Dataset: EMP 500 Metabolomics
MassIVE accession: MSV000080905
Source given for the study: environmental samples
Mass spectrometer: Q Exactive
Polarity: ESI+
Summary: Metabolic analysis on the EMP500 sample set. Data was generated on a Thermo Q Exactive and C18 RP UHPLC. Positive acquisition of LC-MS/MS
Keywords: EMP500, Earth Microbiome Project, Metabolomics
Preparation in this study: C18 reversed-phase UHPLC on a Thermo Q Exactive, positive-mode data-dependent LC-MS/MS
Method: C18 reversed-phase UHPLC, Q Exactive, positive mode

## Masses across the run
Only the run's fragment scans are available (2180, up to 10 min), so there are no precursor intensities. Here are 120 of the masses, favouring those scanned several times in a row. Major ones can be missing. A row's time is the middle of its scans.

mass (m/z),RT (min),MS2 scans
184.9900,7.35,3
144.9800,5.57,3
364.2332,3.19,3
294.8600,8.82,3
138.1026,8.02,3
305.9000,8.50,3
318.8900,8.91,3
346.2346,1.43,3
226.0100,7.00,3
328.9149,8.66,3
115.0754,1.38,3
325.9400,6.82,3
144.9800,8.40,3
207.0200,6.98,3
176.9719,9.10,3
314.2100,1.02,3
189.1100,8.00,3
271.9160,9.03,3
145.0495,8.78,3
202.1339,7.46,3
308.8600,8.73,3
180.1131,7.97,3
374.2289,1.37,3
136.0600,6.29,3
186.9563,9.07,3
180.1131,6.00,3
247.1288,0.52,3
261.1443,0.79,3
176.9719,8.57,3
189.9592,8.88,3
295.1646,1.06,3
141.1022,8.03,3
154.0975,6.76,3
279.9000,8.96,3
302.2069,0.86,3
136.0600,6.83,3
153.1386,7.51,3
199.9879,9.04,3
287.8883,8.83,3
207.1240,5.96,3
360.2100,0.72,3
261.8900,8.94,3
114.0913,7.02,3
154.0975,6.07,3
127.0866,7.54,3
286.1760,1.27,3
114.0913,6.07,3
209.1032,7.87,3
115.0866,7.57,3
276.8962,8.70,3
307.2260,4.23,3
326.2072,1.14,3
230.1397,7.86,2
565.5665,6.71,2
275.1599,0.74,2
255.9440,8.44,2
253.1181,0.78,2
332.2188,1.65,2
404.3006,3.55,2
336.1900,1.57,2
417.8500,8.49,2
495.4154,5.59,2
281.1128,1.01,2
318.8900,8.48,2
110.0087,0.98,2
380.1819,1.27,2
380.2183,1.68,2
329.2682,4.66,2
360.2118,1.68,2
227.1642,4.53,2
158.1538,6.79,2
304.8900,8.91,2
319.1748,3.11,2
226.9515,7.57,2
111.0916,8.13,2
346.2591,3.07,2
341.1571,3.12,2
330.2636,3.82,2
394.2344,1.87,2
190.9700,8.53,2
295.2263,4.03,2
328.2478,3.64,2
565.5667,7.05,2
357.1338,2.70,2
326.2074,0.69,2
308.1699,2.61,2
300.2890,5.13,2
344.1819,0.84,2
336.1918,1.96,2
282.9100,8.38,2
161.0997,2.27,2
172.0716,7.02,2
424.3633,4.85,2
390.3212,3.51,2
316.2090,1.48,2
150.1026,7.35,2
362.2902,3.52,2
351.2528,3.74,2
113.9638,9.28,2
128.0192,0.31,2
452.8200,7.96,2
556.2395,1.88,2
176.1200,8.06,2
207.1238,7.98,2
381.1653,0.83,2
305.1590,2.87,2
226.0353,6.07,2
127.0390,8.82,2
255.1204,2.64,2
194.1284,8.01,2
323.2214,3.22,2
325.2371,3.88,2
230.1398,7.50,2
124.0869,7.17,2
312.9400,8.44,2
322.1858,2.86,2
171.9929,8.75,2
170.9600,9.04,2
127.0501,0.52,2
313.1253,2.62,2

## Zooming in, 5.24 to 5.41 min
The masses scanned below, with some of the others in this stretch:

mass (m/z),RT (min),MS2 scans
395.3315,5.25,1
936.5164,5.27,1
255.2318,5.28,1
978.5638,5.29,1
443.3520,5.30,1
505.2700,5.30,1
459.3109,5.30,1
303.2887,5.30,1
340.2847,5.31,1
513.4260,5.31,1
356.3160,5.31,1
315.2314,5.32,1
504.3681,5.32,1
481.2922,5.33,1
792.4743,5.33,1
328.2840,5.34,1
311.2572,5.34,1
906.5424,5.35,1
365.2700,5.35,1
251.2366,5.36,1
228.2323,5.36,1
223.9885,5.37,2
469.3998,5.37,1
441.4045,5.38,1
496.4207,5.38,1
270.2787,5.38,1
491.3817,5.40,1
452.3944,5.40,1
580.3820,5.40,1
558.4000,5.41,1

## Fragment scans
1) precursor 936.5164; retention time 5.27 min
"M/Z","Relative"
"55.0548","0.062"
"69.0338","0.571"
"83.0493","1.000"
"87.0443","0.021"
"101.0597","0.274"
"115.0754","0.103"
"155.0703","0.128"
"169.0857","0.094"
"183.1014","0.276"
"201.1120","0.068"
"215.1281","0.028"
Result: Small ions: 69.0338 C4H5O+, 55.0548 C4H7+.

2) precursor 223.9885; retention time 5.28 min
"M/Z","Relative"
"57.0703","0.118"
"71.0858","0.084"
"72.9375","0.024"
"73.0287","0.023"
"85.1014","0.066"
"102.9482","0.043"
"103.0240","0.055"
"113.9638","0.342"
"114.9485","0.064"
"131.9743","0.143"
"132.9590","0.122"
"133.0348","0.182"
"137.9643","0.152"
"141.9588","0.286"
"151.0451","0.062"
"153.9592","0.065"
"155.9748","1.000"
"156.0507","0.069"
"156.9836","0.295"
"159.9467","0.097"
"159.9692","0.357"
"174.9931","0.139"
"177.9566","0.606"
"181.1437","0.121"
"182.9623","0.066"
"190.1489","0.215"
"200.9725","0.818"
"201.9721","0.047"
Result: Reads as inorganic or metal-containing ion. Confidence 0.80.

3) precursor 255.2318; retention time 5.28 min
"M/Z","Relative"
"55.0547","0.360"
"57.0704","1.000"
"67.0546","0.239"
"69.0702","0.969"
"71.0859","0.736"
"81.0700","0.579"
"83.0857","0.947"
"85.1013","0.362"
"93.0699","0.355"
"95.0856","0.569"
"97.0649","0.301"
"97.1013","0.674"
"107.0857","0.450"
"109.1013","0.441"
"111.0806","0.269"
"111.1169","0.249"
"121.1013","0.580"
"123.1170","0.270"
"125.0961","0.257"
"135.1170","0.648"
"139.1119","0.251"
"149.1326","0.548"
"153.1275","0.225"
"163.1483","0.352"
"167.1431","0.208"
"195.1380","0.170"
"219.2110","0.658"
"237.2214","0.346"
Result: Assigned ions: 83.0857 C6H11+, 71.0859 C5H11+, 69.0702 C5H9+, 57.0704 C4H9+. Composition C16H31O2+; not identified further. Confidence 1.00. Class: Fatty Acyls.

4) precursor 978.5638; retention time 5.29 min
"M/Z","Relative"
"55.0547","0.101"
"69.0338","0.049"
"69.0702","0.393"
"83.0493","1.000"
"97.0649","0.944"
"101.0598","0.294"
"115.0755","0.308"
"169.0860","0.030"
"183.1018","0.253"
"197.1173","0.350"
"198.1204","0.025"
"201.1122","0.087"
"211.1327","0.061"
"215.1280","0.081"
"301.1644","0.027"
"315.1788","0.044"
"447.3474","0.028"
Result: Small ions: 69.0702 C5H9+, 55.0547 C4H7+.

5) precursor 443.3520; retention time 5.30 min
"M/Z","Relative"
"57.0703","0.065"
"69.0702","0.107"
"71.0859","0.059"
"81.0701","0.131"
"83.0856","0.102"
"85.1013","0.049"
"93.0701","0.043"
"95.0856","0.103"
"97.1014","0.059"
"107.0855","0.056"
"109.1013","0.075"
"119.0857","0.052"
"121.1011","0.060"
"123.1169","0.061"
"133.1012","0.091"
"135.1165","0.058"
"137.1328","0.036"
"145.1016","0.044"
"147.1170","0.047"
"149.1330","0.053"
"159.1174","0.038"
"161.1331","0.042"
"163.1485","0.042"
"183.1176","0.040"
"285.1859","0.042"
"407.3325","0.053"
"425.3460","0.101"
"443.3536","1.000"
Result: Ion C29H47O3+, likely [M+H]+ of C29H46O3; structure open. Confidence 0.80.

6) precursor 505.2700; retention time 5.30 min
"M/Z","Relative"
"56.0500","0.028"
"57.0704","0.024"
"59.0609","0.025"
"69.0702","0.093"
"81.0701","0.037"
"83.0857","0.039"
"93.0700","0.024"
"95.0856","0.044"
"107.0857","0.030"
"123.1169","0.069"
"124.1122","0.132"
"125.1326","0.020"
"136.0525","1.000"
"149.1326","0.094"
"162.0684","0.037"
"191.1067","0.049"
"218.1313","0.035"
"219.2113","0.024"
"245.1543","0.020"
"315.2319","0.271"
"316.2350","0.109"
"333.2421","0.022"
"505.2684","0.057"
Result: Small ions: 149.1326 C11H17+, 124.1122 C8H14N+, 123.1169 C9H15+, 69.0702 C5H9+. Tentative formulas, best first: C30H37N2O5+ 0.18.

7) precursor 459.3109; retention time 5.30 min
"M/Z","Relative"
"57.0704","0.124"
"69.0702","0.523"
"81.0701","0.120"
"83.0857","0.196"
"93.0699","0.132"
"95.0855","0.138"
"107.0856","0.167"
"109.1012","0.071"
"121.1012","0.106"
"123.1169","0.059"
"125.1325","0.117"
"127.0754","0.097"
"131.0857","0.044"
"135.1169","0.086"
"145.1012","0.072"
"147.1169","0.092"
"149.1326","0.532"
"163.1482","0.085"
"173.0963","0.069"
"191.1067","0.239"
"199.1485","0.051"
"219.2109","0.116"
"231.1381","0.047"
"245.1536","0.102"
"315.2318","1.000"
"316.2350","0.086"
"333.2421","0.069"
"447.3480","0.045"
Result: Tentatively Chaxine B, CC(C)C(C)C=CC(C)C1CCC2C(=CC(=O)OC3(C)CCC(O)CC3=O)C(=O)CCC21C or a related isomer (C28H42O5, [M+H]+). Confidence 0.51. Class: Prenol lipids.
Ranked candidates for C28H42O5 [M+H]+:
- 0.41 Chaxine B, CC(C)C(C)C=CC(C)C1CCC2C(=CC(=O)OC3(C)CCC(O)CC3=O)C(=O)CCC21C
- 0.16 CC(C)C(C)C=CC(C)C1CCC2C(=CC(=O)OC3CCC(C)(O)C(=O)C3)C(=O)CCC21C
- 0.43 not listed

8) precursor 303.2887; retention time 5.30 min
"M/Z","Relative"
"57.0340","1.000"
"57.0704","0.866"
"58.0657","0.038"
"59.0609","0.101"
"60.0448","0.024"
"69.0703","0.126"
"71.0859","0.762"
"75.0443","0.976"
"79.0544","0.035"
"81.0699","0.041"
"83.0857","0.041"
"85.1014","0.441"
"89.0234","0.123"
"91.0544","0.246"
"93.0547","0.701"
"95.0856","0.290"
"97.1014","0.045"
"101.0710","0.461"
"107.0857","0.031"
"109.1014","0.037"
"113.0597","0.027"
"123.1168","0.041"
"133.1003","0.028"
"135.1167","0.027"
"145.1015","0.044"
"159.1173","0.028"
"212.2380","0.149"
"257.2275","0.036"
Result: A weak lead: MG O-15:0, C18H38O3, [M+H]+. Confidence 0.53.

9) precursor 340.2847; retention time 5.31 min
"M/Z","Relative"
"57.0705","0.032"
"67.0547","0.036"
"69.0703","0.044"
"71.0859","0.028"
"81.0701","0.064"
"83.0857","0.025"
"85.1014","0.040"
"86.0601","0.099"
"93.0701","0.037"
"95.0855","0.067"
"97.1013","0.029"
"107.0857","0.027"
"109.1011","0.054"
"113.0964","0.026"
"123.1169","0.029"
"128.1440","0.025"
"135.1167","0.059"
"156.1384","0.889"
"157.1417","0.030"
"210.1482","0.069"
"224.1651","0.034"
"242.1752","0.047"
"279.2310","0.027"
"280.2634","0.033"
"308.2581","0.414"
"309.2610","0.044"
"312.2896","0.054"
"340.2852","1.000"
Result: Assigned ions: 308.2581 C19H34NO2+, 210.1482 C12H20NO2+, 156.1384 C9H18NO+, 86.0601 C4H8NO+. Composition C20H38NO3+; not identified further. Confidence 1.00.

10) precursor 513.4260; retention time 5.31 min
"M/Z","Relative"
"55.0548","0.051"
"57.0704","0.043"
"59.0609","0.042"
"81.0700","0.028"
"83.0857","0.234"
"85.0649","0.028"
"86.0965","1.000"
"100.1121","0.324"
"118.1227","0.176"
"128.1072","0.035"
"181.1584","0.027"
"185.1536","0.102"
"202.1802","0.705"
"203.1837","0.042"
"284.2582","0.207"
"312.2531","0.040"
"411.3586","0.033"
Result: Ion C29H57N2O5+, likely [M+H]+ of C29H56N2O5; structure open. Confidence 0.99.

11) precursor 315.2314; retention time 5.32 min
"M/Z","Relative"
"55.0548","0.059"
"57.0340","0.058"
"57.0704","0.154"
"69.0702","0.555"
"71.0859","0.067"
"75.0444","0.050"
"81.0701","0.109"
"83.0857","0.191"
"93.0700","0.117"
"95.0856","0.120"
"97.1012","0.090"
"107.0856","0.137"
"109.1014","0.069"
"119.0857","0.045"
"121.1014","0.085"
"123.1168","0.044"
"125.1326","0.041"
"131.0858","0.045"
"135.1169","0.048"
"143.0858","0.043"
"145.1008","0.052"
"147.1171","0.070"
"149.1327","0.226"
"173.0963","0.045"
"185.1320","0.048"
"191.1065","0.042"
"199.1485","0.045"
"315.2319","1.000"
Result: Assigned product ions: 149.1327 C11H17+, 83.0857 C6H11+, 69.0702 C5H9+, 57.0704 C4H9+. Composition C21H31O2+; not identified further. Confidence 1.00.

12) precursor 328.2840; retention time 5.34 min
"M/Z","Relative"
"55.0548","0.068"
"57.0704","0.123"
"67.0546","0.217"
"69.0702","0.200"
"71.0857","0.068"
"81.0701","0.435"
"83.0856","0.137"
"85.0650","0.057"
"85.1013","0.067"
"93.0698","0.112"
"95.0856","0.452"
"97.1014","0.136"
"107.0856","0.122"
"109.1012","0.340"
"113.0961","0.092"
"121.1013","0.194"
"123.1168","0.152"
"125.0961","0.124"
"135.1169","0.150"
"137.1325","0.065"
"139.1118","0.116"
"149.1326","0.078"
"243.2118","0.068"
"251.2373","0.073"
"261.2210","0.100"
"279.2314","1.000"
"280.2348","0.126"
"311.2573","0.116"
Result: Composition C19H38NO3+; not identified further. Confidence 1.00.

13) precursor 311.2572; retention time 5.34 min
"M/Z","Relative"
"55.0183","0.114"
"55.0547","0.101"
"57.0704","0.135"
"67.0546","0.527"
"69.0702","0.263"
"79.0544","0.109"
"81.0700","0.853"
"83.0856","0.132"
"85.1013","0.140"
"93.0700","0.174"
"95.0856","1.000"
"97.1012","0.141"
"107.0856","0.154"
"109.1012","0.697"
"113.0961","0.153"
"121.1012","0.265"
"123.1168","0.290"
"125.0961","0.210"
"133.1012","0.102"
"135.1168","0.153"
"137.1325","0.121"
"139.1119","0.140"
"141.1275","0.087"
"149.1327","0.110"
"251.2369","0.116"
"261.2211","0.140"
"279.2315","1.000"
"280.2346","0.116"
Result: Composition C19H35O3+; not identified further. Confidence 1.00. Class: Fatty Acyls.

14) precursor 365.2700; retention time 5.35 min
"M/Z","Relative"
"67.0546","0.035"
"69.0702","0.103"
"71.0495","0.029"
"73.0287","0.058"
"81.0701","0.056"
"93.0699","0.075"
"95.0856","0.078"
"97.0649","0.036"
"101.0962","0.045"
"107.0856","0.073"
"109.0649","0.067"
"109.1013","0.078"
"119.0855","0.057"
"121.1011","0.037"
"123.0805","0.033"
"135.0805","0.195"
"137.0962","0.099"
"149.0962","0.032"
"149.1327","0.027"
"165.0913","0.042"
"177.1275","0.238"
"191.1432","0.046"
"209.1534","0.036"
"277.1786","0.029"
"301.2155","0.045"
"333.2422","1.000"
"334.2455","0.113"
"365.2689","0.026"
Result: Assigned product ions: 333.2422 C21H33O3+, 177.1275 C12H17O+, 137.0962 C9H13O+, 135.0805 C9H11O+, 109.1013 C8H13+, 69.0702 C5H9+. Ion C22H37O4+, likely [M+H]+ of C22H36O4; structure open. Confidence 0.95.

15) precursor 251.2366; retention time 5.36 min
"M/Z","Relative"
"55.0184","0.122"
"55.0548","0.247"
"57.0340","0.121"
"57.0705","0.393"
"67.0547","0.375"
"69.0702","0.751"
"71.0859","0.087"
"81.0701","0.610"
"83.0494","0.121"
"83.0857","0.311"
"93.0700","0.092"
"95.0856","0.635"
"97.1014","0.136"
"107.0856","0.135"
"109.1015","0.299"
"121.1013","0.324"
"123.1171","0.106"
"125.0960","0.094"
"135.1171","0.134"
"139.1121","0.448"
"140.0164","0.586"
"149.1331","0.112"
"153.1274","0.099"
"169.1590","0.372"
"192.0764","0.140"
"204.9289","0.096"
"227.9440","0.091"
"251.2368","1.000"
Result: Ion C17H31O+, likely [M+H]+ of C17H30O; structure open. Confidence 0.81. Class: Organooxygen compounds.
Ranked candidates for C17H30O [M+H]+:
- 0.11 CCCCCCCCC(=O)C=CC1CCCCC1 (in silico)
- 0.89 not listed

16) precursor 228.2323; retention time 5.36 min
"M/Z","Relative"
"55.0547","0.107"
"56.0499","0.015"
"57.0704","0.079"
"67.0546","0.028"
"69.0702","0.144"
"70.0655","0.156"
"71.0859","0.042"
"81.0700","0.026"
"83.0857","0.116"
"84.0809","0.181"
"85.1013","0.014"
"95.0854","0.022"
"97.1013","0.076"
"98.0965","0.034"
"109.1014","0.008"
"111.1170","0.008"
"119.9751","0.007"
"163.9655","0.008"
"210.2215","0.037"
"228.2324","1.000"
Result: Composition C14H30NO+; not identified further. Confidence 1.00.

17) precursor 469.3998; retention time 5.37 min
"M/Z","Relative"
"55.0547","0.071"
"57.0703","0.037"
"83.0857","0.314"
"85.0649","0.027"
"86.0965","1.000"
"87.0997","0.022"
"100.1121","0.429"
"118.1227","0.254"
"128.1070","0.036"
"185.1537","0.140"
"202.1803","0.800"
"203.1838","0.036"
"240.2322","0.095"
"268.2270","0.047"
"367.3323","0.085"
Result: Peaks explained: 202.1803 C11H24NO2+, 185.1537 C11H21O2+, 118.1227 C6H16NO+, 100.1121 C6H14N+, 86.0965 C5H12N+, 83.0857 C6H11+. Ion C27H53N2O4+, likely [M+H]+ of C27H52N2O4; structure open. Confidence 0.98. Class: Carboxylic acids and derivatives.

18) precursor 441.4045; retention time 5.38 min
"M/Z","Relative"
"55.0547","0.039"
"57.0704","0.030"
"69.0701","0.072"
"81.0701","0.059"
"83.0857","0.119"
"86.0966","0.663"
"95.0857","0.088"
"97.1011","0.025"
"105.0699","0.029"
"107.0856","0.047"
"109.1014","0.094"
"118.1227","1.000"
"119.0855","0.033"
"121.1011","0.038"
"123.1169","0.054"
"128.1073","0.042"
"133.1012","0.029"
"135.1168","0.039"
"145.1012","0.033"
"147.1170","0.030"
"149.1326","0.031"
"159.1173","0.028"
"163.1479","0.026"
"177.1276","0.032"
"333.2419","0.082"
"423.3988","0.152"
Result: Ion C26H53N2O3+, likely [M+H]+ of C26H52N2O3; structure open. Confidence 0.93. Class: Carboxylic acids and derivatives.

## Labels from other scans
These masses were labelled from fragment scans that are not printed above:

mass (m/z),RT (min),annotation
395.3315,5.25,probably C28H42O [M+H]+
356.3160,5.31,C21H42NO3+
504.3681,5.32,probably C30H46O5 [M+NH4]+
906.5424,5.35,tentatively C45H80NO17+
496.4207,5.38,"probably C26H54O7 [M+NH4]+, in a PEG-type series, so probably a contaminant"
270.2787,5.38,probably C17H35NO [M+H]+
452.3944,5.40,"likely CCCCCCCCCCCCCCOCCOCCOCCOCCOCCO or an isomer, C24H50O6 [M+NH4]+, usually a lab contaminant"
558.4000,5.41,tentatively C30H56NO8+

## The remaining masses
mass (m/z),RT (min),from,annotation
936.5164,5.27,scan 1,unknown
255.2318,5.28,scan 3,C16H31O2+
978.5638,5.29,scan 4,unknown
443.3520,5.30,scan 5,probably C29H46O3 [M+H]+
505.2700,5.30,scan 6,unknown
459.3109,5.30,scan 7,"tentatively Chaxine B or an isomer, C28H42O5 [M+H]+"
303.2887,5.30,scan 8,"tentatively MG O-15:0, C18H38O3 [M+H]+"
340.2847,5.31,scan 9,C20H38NO3+
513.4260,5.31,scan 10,probably C29H56N2O5 [M+H]+
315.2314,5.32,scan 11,C21H31O2+
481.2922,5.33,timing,probably [M+Na]+ of the molecule that gives 459.3109 (tentatively Chaxine B or an isomer)
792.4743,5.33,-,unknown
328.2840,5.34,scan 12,C19H38NO3+
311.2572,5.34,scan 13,C19H35O3+
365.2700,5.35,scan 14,probably C22H36O4 [M+H]+
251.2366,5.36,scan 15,probably C17H30O [M+H]+
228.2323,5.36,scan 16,C14H30NO+
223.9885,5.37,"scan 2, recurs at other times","probably an inorganic or metal-containing ion (perhaps background, or a peak's tail)"
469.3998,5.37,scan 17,probably C27H52N2O4 [M+H]+
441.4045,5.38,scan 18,probably C26H52N2O3 [M+H]+
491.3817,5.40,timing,probably [M+Na]+ of the molecule that gives 469.3998 (C27H52N2O4)
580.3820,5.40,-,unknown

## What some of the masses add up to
- At 5.30 min, 2 masses probably come from one molecule, tentatively Chaxine B or an isomer (C28H42O5): 459.3109 [M+H]+ and 481.2922 [M+Na]+.
- At 5.37 min, 2 masses probably come from one molecule, C27H52N2O4: 469.3998 [M+H]+ and 491.3817 [M+Na]+.